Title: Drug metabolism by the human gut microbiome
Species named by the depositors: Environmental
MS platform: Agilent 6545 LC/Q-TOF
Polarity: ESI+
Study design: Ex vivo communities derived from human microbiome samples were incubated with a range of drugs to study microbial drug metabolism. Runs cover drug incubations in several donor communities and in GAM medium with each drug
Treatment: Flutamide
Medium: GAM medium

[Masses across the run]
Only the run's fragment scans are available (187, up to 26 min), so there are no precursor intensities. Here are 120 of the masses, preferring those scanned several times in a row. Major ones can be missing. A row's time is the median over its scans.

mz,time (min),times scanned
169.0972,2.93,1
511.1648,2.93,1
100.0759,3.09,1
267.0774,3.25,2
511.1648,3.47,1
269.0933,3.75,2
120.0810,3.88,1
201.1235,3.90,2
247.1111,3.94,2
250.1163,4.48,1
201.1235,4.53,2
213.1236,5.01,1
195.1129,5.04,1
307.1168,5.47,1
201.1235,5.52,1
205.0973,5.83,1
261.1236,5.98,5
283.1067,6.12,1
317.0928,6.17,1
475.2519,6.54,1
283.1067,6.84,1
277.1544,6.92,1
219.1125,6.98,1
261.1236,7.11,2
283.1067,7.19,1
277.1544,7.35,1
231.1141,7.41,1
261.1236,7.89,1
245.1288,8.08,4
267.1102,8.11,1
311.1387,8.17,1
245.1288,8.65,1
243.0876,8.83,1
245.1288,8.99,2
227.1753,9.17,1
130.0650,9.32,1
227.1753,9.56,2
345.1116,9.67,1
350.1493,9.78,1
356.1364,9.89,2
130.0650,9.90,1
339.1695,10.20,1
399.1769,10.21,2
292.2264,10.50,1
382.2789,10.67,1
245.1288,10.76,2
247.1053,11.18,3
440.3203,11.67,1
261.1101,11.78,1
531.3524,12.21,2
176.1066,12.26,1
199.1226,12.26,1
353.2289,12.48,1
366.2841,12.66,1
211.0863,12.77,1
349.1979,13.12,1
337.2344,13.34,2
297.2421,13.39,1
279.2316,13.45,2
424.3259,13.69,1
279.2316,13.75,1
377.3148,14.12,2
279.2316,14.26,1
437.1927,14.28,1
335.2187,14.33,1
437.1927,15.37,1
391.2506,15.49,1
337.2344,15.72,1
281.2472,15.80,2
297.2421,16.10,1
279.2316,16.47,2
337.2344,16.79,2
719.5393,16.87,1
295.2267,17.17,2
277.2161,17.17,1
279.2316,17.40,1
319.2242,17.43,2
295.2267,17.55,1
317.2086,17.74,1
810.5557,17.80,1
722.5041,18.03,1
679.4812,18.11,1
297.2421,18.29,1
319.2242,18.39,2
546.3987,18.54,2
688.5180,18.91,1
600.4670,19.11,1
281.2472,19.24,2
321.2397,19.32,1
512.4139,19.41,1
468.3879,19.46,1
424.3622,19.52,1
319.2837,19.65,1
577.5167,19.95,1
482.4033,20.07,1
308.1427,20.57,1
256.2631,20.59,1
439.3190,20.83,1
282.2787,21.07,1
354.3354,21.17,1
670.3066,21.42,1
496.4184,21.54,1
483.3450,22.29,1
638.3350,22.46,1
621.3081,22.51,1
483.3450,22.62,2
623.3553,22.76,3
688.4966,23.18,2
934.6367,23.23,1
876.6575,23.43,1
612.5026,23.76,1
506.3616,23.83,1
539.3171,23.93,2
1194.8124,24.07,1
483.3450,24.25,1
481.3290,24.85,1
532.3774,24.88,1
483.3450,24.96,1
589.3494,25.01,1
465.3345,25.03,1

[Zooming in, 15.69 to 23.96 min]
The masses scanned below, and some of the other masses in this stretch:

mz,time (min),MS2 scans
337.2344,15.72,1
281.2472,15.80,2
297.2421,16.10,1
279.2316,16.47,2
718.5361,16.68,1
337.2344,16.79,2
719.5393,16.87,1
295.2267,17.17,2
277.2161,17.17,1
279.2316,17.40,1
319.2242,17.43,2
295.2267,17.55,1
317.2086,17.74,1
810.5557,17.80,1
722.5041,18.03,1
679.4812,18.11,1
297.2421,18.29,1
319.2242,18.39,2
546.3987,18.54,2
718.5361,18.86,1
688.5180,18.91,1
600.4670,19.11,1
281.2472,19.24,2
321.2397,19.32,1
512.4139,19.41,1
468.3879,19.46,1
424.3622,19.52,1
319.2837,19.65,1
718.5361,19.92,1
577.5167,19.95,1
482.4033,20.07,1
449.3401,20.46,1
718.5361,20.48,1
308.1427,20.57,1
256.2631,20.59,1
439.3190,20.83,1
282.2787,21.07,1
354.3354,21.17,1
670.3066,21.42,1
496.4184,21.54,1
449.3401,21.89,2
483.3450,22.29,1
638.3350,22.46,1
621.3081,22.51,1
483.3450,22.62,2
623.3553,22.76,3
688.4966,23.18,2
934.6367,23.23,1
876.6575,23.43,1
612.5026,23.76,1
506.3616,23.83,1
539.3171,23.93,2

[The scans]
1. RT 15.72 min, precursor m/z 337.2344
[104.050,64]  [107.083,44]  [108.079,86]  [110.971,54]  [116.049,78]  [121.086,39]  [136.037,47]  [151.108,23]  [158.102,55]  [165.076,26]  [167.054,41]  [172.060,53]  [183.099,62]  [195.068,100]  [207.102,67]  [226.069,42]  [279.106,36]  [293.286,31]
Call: Tentative composition C18H34NaO4+. This ion alone may not settle the call. Much of the strong signal is not assigned to this ion.

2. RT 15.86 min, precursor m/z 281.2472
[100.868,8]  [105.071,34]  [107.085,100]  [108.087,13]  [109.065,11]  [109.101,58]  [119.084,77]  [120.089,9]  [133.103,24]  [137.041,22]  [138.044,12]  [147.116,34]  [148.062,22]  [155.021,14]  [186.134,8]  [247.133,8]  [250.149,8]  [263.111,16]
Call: Tentative composition C18H33O2+.
Peaks:
105.071 C8H9+
107.085 C8H11+
109.065 C7H9O+
109.101 C8H13+
119.084 C9H11+
147.116 C11H15+

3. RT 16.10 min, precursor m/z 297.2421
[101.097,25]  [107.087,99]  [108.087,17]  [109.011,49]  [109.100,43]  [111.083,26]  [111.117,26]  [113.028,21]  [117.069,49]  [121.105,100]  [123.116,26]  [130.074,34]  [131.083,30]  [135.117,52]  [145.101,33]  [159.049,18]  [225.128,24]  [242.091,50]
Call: Tentative composition C18H33O3+. Much of the strong signal is not assigned to this ion.

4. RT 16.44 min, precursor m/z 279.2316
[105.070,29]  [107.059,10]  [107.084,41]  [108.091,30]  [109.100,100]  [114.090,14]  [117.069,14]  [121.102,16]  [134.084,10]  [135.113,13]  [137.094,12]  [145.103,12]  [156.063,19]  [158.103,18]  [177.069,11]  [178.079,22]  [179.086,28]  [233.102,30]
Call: Tentative composition C18H31O2+. Much of the strong signal is not assigned to this ion.

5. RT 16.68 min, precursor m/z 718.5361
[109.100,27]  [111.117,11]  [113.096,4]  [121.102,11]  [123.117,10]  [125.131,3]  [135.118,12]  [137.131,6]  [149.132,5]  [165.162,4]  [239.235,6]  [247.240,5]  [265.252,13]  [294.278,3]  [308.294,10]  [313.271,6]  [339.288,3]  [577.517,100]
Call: PE 34:1, C39H76NO8P, [M+H]+; phosphatidylethanolamine by its class-specific fragments. Sum composition; the individual chains are not resolved.
Peaks:
109.100 C8H13+
111.117 C8H15+
113.096 C7H13O+
121.102 C9H13+
123.117 C9H15+
135.118 C10H15+
137.131 C10H17+
149.132 C11H17+
239.235 C16H31O+
247.240 C18H31+
265.252 C18H33O+
308.294 C20H38NO+
313.271 C19H37O3+
577.517 C37H69O4+

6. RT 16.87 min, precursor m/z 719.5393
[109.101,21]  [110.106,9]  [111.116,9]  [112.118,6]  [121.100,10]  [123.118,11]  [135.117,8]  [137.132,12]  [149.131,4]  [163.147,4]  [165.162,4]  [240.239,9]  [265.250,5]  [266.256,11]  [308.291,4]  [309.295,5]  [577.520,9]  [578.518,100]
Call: Tentative composition C39H77NO8P+. What was isolated is the M+1 isotope of that ion.

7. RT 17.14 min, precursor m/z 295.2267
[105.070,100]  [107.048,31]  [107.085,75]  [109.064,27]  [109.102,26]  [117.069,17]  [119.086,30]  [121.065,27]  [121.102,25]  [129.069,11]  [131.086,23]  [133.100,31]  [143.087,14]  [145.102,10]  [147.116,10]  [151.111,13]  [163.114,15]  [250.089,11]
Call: Likely formula C18H30O3 ([M+H]+, ion C18H31O3+).
Peaks:
105.070 C8H9+
107.048 C7H7O+
107.085 C8H11+
109.064 C7H9O+
109.102 C8H13+
117.069 C9H9+
119.086 C9H11+
121.065 C8H9O+
121.102 C9H13+
129.069 C10H9+
131.086 C10H11+
133.100 C10H13+
145.102 C11H13+
147.116 C11H15+
151.111 C10H15O+

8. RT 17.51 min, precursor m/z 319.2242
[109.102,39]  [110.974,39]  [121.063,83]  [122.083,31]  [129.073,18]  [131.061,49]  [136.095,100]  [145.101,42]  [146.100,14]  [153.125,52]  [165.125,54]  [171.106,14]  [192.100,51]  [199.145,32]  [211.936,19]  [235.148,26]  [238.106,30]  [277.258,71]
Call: Fragments with one fitting formula: 145.101 C11H13+, 109.102 C8H13+. Formula: undetermined. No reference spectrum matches.

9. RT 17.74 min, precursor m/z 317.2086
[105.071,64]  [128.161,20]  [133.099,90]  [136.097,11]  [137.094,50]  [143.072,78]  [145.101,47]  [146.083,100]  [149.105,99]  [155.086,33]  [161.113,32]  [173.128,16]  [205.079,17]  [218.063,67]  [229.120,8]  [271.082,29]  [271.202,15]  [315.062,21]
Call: Ion formula C18H30NaO3+; adduct and structure open. This ion alone may not settle the call. Much of the strong signal is not assigned to this ion.

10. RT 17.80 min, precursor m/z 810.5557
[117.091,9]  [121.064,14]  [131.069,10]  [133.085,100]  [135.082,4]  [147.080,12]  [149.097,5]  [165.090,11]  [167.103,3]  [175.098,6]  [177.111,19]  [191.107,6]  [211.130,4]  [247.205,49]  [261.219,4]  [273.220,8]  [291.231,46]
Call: [M+NH4]+ of C41H76O14; a weak lead is CCCCCCCCCc1ccc(OCCOCCOCCOCCOCCOCCOCCOCCOCCOCCOCCOCCOCCO)cc1 or something close to it. Likely class: Phenol ethers.
Peaks:
117.091 C6H13O2+
121.064 C8H9O+
131.069 C6H11O3+
133.085 C6H13O3+
147.080 C10H11O+
149.097 C10H13O+
165.090 C10H13O2+
175.098 C8H15O4+
177.111 C8H17O4+
191.107 C12H15O2+
247.205 C17H27O+
261.219 C18H29O+
273.220 C19H29O+
291.231 C19H31O2+
Ranked candidates for C41H76O14 [M+NH4]+:
CCCCCCCCCc1ccc(OCCOCCOCCOCCOCCOCCOCCOCCOCCOCCOCCOCCOCCO)cc1 0.38
CCC(C)CCC(CC)c1ccc(OCCOCCOCCOCCOCCOCCOCCOCCOCCOCCOCCOCCOCCO)cc1 0.06
CCCCCCC(C)(C)c1ccc(OCCOCCOCCOCCOCCOCCOCCOCCOCCOCCOCCOCCOCCO)cc1 0.05
CCCCCC(C)(CC)c1ccc(OCCOCCOCCOCCOCCOCCOCCOCCOCCOCCOCCOCCOCCO)cc1 0.04
something else 0.47

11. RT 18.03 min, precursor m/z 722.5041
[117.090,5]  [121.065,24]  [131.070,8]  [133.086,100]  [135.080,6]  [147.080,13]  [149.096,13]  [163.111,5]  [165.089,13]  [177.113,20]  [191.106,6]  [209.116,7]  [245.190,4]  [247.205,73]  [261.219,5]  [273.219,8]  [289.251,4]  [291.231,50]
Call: [M+NH4]+ of C37H68O12; a weak lead is CCCCCCCCCc1ccc(OCCOCCOCCOCCOCCOCCOCCOCCOCCOCCOCCO)cc1 or something close to it. Likely class: Phenol ethers.
Peaks:
117.090 C6H13O2+
121.065 C8H9O+
131.070 C6H11O3+
133.086 C6H13O3+
135.080 C9H11O+
147.080 C10H11O+
149.096 C10H13O+
163.111 C11H15O+
165.089 C10H13O2+
177.113 C8H17O4+
191.106 C12H15O2+
209.116 C12H17O3+
247.205 C17H27O+
261.219 C18H29O+
273.219 C19H29O+
289.251 C20H33O+
291.231 C19H31O2+
Ranked candidates for C37H68O12 [M+NH4]+:
CCCCCCCCCc1ccc(OCCOCCOCCOCCOCCOCCOCCOCCOCCOCCOCCO)cc1 0.39
CCCCCCC(C)(C)c1ccc(OCCOCCOCCOCCOCCOCCOCCOCCOCCOCCOCCO)cc1 0.05
CCC(C)CCC(CC)c1ccc(OCCOCCOCCOCCOCCOCCOCCOCCOCCOCCOCCO)cc1 0.05
CCCCCC(C)(CC)c1ccc(OCCOCCOCCOCCOCCOCCOCCOCCOCCOCCOCCO)cc1 0.04
something else 0.47

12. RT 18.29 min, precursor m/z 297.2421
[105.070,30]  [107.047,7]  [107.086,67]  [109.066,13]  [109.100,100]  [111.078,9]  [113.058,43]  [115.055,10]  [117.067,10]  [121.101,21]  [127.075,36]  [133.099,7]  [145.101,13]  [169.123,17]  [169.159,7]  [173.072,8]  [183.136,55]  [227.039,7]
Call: Likely formula C18H32O3 ([M+H]+, ion C18H33O3+).
Peaks:
105.070 C8H9+
107.086 C8H11+
109.066 C7H9O+
109.100 C8H13+
115.055 C9H7+
121.101 C9H13+
127.075 C7H11O2+
145.101 C11H13+
169.123 C10H17O2+
169.159 C11H21O+
Ranked candidates for C18H32O3 [M+H]+:
CC(C=CCC(C)CCCC(C)(C)O)=CC(=O)OC(C)C 0.14
CCOC(=O)C=C(C)C=CCC(C)CCCC(C)(C)OC 0.05
something else 0.81

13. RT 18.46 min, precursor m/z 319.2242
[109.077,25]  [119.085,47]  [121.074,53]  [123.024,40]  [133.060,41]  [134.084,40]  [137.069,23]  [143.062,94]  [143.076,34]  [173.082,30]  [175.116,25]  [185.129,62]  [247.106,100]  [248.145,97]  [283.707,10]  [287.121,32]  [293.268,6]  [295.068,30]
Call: Ion formula C18H32NaO3+; adduct and structure open. This ion alone may not settle the call. Much of the strong signal is not assigned to this ion.

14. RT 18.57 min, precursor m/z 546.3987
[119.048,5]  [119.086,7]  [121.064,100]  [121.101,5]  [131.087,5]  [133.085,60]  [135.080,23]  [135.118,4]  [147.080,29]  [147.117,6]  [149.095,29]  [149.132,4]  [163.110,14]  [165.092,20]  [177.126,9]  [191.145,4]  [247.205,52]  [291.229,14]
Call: Likely formula C29H52O8 ([M+NH4]+, ion C29H56NO8+). A better scan would help confirm this.
Peaks:
119.048 C8H7O+
119.086 C9H11+
121.064 C8H9O+
121.101 C9H13+
135.080 C9H11O+
135.118 C10H15+
147.080 C10H11O+
147.117 C11H15+
149.095 C10H13O+
149.132 C11H17+
163.110 C11H15O+
165.092 C10H13O2+
177.126 C12H17O+
247.205 C17H27O+
291.229 C19H31O2+
Ranked candidates for C29H52O8 [M+NH4]+:
CCCCCCCCCc1ccc(OCCOCCOCCOCCOCCOCCOCCO)cc1 0.43
CCCCCCCCCc1ccccc1OCCOCCOCCOCCOCCOCCOCCO 0.04
something else 0.53

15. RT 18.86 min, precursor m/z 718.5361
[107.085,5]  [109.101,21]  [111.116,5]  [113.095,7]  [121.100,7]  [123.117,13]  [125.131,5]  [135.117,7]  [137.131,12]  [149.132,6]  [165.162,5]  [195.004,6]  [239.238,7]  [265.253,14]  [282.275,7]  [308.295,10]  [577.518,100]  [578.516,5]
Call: phosphatidylethanolamine; PE 34:1; C39H76NO8P; [M+H]+.
Peaks:
107.085 C8H11+
109.101 C8H13+
111.116 C8H15+
113.095 C7H13O+
121.100 C9H13+
123.117 C9H15+
125.131 C9H17+
135.117 C10H15+
137.131 C10H17+
149.132 C11H17+
165.162 C12H21+
195.004 C5H8O6P+
239.238 C16H31O+
265.253 C18H33O+
308.295 C20H38NO+
577.518 C37H69O4+
578.516 C36H68NO4+

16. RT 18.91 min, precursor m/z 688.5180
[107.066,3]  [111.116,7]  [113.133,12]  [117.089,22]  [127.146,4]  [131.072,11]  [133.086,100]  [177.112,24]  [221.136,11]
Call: Fragments with one fitting formula: 113.133 C8H17+, 111.116 C8H15+. Formula: undetermined. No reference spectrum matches. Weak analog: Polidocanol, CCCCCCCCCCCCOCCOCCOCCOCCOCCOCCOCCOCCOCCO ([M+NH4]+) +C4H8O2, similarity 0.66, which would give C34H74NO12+.

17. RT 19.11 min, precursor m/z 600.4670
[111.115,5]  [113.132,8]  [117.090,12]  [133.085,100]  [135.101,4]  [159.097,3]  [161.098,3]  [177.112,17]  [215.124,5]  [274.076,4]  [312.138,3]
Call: [M+NH4]+ of C30H62O10; probably Polidocanol, CCCCCCCCCCCCOCCOCCOCCOCCOCCOCCOCCOCCOCCO or a near isomer.
Peaks:
113.132 C8H17+
117.090 C6H13O2+
133.085 C6H13O3+
135.101 C6H15O3+
177.112 C8H17O4+

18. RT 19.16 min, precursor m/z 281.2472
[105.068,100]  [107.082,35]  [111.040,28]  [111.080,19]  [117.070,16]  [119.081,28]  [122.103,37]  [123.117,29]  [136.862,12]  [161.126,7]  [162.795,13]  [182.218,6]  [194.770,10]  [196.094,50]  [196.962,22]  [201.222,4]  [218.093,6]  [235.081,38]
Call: Ion formula C18H33O2+; adduct and structure open. A better scan would help confirm this. Much of the strong signal is not assigned to this ion.

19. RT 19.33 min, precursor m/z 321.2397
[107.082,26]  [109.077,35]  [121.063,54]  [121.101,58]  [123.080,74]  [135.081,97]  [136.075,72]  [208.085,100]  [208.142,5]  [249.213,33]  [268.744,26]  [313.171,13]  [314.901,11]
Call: Tentative composition C18H34NaO3+. This ion alone may not settle the call.
Peaks:
121.063 C6H10NaO+
121.101 C9H13+
123.080 C8H11O+
135.081 C9H11O+

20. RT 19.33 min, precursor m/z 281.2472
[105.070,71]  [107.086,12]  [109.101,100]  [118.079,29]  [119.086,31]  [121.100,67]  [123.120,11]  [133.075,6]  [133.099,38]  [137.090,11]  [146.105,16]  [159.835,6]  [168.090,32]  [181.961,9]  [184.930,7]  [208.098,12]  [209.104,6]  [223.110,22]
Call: Likely formula C18H32O2 ([M+H]+, ion C18H33O2+).
Peaks:
105.070 C8H9+
107.086 C8H11+
109.101 C8H13+
119.086 C9H11+
121.100 C9H13+

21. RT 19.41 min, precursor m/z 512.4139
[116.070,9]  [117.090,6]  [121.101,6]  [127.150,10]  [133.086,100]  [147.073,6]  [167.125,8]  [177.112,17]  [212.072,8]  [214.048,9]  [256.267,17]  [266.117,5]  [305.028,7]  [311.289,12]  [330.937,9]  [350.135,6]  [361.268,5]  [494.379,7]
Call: Fragments with one fitting formula: 121.101 C9H13+, 116.070 C5H10NO2+. Formula: undetermined. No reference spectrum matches.

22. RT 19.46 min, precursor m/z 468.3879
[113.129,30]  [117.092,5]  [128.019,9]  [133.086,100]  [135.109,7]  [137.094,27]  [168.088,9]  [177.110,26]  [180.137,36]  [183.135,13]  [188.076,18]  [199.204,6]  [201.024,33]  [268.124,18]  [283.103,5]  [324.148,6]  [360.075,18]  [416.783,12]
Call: Tentative composition C24H54NO7+. Much of the strong signal is not assigned to this ion.

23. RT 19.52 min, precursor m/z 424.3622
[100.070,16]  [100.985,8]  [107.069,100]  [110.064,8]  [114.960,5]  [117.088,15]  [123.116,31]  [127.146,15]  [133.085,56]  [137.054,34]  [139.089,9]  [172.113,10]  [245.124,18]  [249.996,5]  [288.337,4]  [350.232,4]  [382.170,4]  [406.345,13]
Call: [M+NH4]+ of C22H46O6; probably Laureth-5, CCCCCCCCCCCCOCCOCCOCCOCCOCCO or a near isomer.
Peaks:
107.069 C4H11O3+
123.116 C9H15+

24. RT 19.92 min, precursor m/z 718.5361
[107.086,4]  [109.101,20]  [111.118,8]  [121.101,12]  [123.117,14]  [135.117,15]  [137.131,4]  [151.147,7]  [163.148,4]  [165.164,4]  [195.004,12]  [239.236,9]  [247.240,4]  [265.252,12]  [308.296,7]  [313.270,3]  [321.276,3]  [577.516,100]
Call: Level 3: PE 34:1 | C39H76NO8P | [M+H]+. Sum composition; the individual chains are not resolved.
Peaks:
109.101 C8H13+
111.118 C8H15+
121.101 C9H13+
123.117 C9H15+
135.117 C10H15+
137.131 C10H17+
151.147 C11H19+
165.164 C12H21+
195.004 C5H8O6P+
239.236 C16H31O+
265.252 C18H33O+
308.296 C20H38NO+
577.516 C37H69O4+

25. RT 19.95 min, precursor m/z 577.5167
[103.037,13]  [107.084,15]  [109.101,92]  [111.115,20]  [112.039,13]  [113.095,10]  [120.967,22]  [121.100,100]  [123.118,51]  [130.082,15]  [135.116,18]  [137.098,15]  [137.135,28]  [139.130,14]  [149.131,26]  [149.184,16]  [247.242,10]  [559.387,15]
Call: Tentative composition C37H69O4+.
Peaks:
107.084 C8H11+
109.101 C8H13+
113.095 C7H13O+
121.100 C9H13+
123.118 C9H15+
135.116 C10H15+
149.131 C11H17+
247.242 C18H31+

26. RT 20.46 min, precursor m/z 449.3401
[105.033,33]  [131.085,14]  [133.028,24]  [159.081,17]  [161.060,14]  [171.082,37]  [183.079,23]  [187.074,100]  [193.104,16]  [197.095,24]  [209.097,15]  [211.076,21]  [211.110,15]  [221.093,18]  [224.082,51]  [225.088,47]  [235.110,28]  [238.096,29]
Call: Ion formula C31H45O2+; adduct and structure open. Likely class: Prenol lipids. A better scan would help confirm this.
Peaks:
105.033 C7H5O+
131.085 C10H11+
133.028 C8H5O2+
159.081 C11H11O+
161.060 C10H9O2+
171.082 C12H11O+
183.079 C13H11O+
187.074 C12H11O2+
197.095 C14H13O+
209.097 C15H13O+
211.076 C14H11O2+
211.110 C15H15O+
235.110 C17H15O+
Ranked candidates:
Phytonadione epoxide, (E,2S,3R)-, CC(=CCC12OC1(C)C(=O)c1ccccc1C2=O)CCCC(C)CCCC(C)CCCC(C)C as [M+H-H2O]+ 0.07
CC(C=CCC(C)CCCC(C)CCCC(C)C)=CC=C1C(=O)c2ccccc2C(=O)C1C as [M+H]+ (in silico) 0.05
C#CC(C)(CCCC(C)CCCC(C)CCCC(C)C)C1=C(C)C(=O)c2ccccc2C1=O as [M+H]+ 0.03
something else 0.85

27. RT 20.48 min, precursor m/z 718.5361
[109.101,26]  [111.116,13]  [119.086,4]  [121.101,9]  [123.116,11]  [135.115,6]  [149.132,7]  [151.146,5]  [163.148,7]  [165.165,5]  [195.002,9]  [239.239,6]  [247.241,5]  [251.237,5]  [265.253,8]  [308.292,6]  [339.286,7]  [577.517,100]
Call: phosphatidylethanolamine; PE 34:1; C39H76NO8P; [M+H]+.
Peaks:
109.101 C8H13+
111.116 C8H15+
119.086 C9H11+
121.101 C9H13+
123.116 C9H15+
135.115 C10H15+
149.132 C11H17+
163.148 C12H19+
165.165 C12H21+
247.241 C18H31+
251.237 C17H31O+
265.253 C18H33O+
308.292 C20H38NO+
577.517 C37H69O4+

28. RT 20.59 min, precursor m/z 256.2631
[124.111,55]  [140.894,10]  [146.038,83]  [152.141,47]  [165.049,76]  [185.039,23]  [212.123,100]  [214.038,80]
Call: Tentative composition C16H34NO+. Much of the strong signal is not assigned to this ion.

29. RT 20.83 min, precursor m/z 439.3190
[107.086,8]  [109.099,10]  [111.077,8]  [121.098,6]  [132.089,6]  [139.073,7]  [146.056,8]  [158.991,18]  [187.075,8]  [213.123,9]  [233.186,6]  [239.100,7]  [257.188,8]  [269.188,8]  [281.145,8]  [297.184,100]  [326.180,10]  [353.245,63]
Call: Tentative composition C29H43O3+. A better scan would help confirm this.
Peaks:
107.086 C8H11+
187.075 C12H11O2+
257.188 C18H25O+
269.188 C19H25O+
297.184 C20H25O2+
353.245 C24H33O2+

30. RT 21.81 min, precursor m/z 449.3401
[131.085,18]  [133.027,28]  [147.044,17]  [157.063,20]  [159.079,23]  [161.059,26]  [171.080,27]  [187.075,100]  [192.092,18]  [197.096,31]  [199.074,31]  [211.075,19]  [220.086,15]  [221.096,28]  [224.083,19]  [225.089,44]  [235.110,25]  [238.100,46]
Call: Likely formula C31H44O2 ([M+H]+, ion C31H45O2+). Likely class: Prenol lipids.
Peaks:
131.085 C10H11+
133.027 C8H5O2+
147.044 C9H7O2+
159.079 C11H11O+
161.059 C10H9O2+
171.080 C12H11O+
187.075 C12H11O2+
197.096 C14H13O+
199.074 C13H11O2+
211.075 C14H11O2+
221.096 C16H13O+
225.089 C15H13O2+
235.110 C17H15O+
Ranked candidates:
CC(=CCC1=C(C)C(=O)c2ccccc2C1=O)CCC=C(C)CCCC(C)CCCC(C)C as [M+H]+ 0.27
Phytonadione epoxide, (E,2S,3R)-, CC(=CCC12OC1(C)C(=O)c1ccccc1C2=O)CCCC(C)CCCC(C)CCCC(C)C as [M+H-H2O]+ 0.09
something else 0.64

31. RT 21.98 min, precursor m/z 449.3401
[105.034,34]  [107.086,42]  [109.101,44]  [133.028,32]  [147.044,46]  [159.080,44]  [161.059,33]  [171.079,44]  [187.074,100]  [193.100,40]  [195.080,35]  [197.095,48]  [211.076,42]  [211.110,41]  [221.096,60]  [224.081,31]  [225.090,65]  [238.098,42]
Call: Likely formula C31H44O2 ([M+H]+, ion C31H45O2+). Likely class: Prenol lipids.
Peaks:
105.034 C7H5O+
107.086 C8H11+
109.101 C8H13+
133.028 C8H5O2+
147.044 C9H7O2+
159.080 C11H11O+
161.059 C10H9O2+
171.079 C12H11O+
187.074 C12H11O2+
193.100 C15H13+
195.080 C14H11O+
197.095 C14H13O+
211.076 C14H11O2+
211.110 C15H15O+
221.096 C16H13O+
225.090 C15H13O2+
Ranked candidates:
Phytonadione epoxide, (E,2S,3R)-, CC(=CCC12OC1(C)C(=O)c1ccccc1C2=O)CCCC(C)CCCC(C)CCCC(C)C as [M+H-H2O]+ 0.09
CC(C=CCC(C)CCCC(C)CCCC(C)C)=CC=C1C(=O)c2ccccc2C(=O)C1C as [M+H]+ (in silico) 0.06
C#CC(C)(CCCC(C)CCCC(C)CCCC(C)C)C1=C(C)C(=O)c2ccccc2C1=O as [M+H]+ 0.03
something else 0.82

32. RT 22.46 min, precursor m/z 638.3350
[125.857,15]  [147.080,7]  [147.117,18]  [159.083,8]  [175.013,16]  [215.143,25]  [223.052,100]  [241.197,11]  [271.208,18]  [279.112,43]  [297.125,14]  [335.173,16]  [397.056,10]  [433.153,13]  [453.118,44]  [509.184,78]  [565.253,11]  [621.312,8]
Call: Tentatively CC(C)(C)c1ccc(OP2OCC3(CO2)COP(=O)(Oc2ccc(C(C)(C)C)cc2C(C)(C)C)OC3)c(C(C)(C)C)c1 (C33H50O7P2, [M+NH4]+).
Peaks:
147.080 C10H11O+
147.117 C11H15+
215.143 C15H19O+
223.052 C11H12O3P+
271.208 C19H27O+
335.173 C12H33O6P2+
397.056 C17H19O7P2+
433.153 C19H31O7P2+
453.118 C21H27O7P2+
509.184 C25H35O7P2+
621.312 C33H51O7P2+
Ranked candidates for C33H50O7P2 [M+NH4]+:
CC(C)(C)c1ccc(OP2OCC3(CO2)COP(=O)(Oc2ccc(C(C)(C)C)cc2C(C)(C)C)OC3)c(C(C)(C)C)c1 0.51
something else 0.49

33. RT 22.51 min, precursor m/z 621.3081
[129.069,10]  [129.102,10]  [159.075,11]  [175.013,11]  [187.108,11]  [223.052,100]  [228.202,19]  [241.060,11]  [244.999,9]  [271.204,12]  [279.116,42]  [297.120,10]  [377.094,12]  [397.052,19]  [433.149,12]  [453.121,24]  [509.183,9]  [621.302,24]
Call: Comes out with scan 32, and together they fit one molecule, C33H50O7P2, as [M+NH4]+ there and [M+H]+ here. That would make the ion C33H51O7P2+.
Peaks:
129.069 C10H9+
223.052 C11H12O3P+
241.060 C11H14O4P+
271.204 C19H27O+
453.121 C21H27O7P2+
509.183 C25H35O7P2+
621.302 C33H51O7P2+ precursor
Ranked candidates for C33H50O7P2 [M+H]+:
CC(C)(C)c1ccc(OP2OCC3(CO2)COP(=O)(Oc2ccc(C(C)(C)C)cc2C(C)(C)C)OC3)c(C(C)(C)C)c1 0.29
CC(C)(C)c1ccc(OP2(=O)OCC3(CO2)COP(=O)(c2ccc(C(C)(C)C)cc2C(C)(C)C)OC3)c(C(C)(C)C)c1 (in silico) 0.03
something else 0.68

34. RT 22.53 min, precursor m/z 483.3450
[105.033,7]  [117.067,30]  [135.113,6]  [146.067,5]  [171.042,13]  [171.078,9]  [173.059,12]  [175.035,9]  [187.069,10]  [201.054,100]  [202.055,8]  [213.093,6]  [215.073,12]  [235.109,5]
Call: Tentative composition C31H47O4+. A better scan would help confirm this.
Peaks:
105.033 C7H5O+
173.059 C11H9O2+
201.054 C12H9O3+

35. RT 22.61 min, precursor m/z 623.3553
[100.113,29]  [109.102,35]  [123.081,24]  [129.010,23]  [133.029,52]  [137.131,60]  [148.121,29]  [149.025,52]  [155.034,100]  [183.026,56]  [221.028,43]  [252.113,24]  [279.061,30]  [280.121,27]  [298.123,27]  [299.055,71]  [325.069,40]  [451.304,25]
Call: Fragments with one fitting formula: 109.102 C8H13+, 100.113 C6H14N+. Formula: undetermined. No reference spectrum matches.

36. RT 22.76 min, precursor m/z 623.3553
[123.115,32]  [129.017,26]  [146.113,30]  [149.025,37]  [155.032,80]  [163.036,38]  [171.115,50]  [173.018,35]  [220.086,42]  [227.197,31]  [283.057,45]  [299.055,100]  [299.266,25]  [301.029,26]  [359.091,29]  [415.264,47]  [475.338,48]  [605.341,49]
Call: Mass differences fit H2O to 605.341. Formula: undetermined. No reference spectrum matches.

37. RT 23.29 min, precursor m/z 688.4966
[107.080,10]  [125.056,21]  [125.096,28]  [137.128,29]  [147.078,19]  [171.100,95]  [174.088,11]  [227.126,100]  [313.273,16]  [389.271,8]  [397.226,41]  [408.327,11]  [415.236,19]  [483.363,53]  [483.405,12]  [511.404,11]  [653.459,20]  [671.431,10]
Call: Mass differences fit H2O + NH3 to 653.459. Fragments with one fitting formula: 107.080 C3H11N2O2+. Formula: undetermined. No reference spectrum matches.

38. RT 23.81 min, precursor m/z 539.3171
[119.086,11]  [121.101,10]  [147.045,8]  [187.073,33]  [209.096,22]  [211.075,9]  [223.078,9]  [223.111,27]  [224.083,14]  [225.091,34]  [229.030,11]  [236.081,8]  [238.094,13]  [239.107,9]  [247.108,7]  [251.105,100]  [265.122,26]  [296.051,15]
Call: Fragments with one fitting formula: 121.101 C9H13+, 119.086 C9H11+. Formula: undetermined. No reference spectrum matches.

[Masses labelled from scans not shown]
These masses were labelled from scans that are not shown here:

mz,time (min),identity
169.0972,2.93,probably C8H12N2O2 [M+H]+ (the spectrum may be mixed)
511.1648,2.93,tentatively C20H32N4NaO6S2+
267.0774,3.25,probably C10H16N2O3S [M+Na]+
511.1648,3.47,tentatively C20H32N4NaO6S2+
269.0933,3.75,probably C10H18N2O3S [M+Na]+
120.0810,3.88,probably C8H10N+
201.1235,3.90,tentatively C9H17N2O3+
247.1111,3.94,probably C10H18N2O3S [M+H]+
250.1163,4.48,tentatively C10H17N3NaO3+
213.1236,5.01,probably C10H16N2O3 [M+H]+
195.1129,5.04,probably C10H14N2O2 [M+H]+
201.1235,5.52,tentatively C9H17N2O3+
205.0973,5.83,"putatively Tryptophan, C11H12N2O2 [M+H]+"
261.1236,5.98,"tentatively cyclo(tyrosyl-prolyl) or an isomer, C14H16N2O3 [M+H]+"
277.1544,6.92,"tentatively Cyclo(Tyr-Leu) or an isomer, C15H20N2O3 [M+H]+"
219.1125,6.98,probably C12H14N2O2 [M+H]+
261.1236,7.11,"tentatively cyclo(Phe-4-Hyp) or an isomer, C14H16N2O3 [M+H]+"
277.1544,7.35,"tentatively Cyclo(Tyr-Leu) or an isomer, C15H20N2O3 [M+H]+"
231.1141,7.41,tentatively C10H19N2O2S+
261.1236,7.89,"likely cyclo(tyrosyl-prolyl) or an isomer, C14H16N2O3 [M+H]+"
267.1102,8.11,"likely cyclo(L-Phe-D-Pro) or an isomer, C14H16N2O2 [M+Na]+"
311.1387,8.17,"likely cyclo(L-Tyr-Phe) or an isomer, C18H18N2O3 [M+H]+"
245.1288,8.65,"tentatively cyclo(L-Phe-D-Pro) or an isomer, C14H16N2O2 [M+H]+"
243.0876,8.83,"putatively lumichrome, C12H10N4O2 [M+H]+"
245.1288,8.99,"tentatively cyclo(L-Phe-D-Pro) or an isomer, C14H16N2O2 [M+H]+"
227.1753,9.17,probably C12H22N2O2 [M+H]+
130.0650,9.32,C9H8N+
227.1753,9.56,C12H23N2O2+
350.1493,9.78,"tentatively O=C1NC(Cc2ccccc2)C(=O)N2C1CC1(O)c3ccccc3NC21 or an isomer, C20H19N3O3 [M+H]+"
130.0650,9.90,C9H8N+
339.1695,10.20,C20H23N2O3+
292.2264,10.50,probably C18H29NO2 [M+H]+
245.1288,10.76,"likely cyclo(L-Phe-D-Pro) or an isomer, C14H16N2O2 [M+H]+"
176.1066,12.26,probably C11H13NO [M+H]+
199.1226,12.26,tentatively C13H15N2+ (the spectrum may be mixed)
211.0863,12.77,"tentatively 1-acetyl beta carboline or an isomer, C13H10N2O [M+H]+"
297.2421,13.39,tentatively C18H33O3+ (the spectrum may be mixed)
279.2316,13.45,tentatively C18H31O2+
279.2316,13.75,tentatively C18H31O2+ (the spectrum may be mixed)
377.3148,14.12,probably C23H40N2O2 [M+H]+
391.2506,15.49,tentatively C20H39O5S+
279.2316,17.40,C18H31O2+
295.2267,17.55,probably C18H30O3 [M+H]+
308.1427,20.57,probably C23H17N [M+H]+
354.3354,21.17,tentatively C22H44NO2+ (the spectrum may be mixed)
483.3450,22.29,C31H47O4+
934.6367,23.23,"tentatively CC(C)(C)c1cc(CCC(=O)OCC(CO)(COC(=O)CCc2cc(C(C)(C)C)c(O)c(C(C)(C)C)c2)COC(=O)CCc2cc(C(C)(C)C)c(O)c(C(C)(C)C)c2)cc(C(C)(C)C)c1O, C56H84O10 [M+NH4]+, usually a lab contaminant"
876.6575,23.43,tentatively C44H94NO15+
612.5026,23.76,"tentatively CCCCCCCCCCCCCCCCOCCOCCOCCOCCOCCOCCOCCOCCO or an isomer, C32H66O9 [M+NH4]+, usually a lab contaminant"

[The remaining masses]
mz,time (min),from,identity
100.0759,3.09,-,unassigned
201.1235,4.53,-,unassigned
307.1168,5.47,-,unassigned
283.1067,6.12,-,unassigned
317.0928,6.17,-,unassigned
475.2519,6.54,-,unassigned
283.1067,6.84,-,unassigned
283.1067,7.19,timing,probably [M+Na]+ of the molecule that gives 261.1236 (tentatively cyclo(Phe-4-Hyp) or an isomer)
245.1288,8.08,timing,probably [M+H]+ of the molecule that gives 267.1102 (likely cyclo(L-Phe-D-Pro) or an isomer)
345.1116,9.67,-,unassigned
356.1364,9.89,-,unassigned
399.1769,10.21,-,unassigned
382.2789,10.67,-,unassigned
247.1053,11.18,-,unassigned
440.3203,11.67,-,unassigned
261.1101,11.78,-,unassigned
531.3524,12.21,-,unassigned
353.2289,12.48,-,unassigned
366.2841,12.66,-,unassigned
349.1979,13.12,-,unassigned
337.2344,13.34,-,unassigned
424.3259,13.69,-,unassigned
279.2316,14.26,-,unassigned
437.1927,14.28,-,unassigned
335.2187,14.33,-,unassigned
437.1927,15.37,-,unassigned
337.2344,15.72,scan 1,tentatively C18H34NaO4+ (the spectrum may be mixed)
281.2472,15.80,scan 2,tentatively C18H33O2+
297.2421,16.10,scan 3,tentatively C18H33O3+ (the spectrum may be mixed)
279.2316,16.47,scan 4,tentatively C18H31O2+ (the spectrum may be mixed)
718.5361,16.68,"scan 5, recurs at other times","PE 34:1, C39H76NO8P [M+H]+ (perhaps background, or a peak's tail)"
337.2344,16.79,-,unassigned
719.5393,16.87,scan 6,perhaps an isotope peak of C39H77NO8P+
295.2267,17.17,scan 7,probably C18H30O3 [M+H]+
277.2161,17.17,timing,probably [M+H-H2O]+ of the molecule that gives 295.2267 (C18H30O3)
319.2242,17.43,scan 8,unassigned
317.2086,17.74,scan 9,probably C18H30NaO3+ (the spectrum may be mixed)
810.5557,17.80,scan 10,"tentatively CCCCCCCCCc1ccc(OCCOCCOCCOCCOCCOCCOCCOCCOCCOCCOCCOCCOCCO)cc1 or an isomer, C41H76O14 [M+NH4]+, usually a lab contaminant"
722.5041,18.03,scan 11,"tentatively CCCCCCCCCc1ccc(OCCOCCOCCOCCOCCOCCOCCOCCOCCOCCOCCO)cc1 or an isomer, C37H68O12 [M+NH4]+, usually a lab contaminant"
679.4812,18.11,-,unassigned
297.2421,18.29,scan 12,probably C18H32O3 [M+H]+
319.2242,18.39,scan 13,probably C18H32NaO3+ (the spectrum may be mixed)
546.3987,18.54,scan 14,probably C29H52O8 [M+NH4]+
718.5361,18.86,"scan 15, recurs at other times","PE 34:1, C39H76NO8P [M+H]+ (perhaps background, or a peak's tail)"
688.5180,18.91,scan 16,unassigned
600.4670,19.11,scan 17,"likely Polidocanol or an isomer, C30H62O10 [M+NH4]+, usually a lab contaminant"
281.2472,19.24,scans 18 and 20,probably C18H32O2 [M+H]+
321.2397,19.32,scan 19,tentatively C18H34NaO3+
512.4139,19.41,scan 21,unassigned
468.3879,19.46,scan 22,tentatively C24H54NO7+ (the spectrum may be mixed)
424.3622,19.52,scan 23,"likely Laureth-5 or an isomer, C22H46O6 [M+NH4]+, usually a lab contaminant"
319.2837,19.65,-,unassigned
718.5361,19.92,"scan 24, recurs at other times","PE 34:1, C39H76NO8P [M+H]+ (perhaps background, or a peak's tail)"
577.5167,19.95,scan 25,tentatively C37H69O4+
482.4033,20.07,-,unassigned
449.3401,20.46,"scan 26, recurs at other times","probably C31H45O2+ (perhaps background, or a peak's tail)"
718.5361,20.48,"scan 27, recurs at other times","PE 34:1, C39H76NO8P [M+H]+ (perhaps background, or a peak's tail)"
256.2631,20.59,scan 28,tentatively C16H34NO+ (the spectrum may be mixed)
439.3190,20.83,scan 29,tentatively C29H43O3+
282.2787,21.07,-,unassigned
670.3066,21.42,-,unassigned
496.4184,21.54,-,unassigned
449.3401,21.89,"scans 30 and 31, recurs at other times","probably C31H44O2 [M+H]+ (perhaps background, or a peak's tail)"
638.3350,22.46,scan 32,"tentatively CC(C)(C)c1ccc(OP2OCC3(CO2)COP(=O)(Oc2ccc(C(C)(C)C)cc2C(C)(C)C)OC3)c(C(C)(C)C)c1, C33H50O7P2 [M+NH4]+, usually a lab contaminant"
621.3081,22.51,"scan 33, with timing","probably [M+H]+ of the molecule that gives 638.3350 (C33H50O7P2), usually a lab contaminant"
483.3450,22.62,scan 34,tentatively C31H47O4+
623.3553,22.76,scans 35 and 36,unassigned
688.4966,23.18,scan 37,unassigned
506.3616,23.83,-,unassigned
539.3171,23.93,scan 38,unassigned
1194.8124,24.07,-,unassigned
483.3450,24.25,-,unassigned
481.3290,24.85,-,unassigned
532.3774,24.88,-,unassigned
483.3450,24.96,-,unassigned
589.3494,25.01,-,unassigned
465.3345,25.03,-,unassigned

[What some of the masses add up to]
- At 7.11 min, 2 masses probably come from one molecule, tentatively cyclo(Phe-4-Hyp) or an isomer (C14H16N2O3): 261.1236 [M+H]+ and 283.1067 [M+Na]+.
- At 8.11 min, 2 masses probably come from one molecule, likely cyclo(L-Phe-D-Pro) or an isomer (C14H16N2O2): 267.1102 [M+Na]+ and 245.1288 [M+H]+.
- At 17.17 min, 2 masses probably come from one molecule, C18H30O3: 295.2267 [M+H]+ and 277.2161 [M+H-H2O]+.
- At 22.46 min, 2 masses probably come from one molecule, tentatively CC(C)(C)c1ccc(OP2OCC3(CO2)COP(=O)(Oc2ccc(C(C)(C)C)cc2C(C)(C)C)OC3)c(C(C)(C)C)c1 (C33H50O7P2), usually a lab contaminant: 638.3350 [M+NH4]+ and 621.3081 [M+H]+.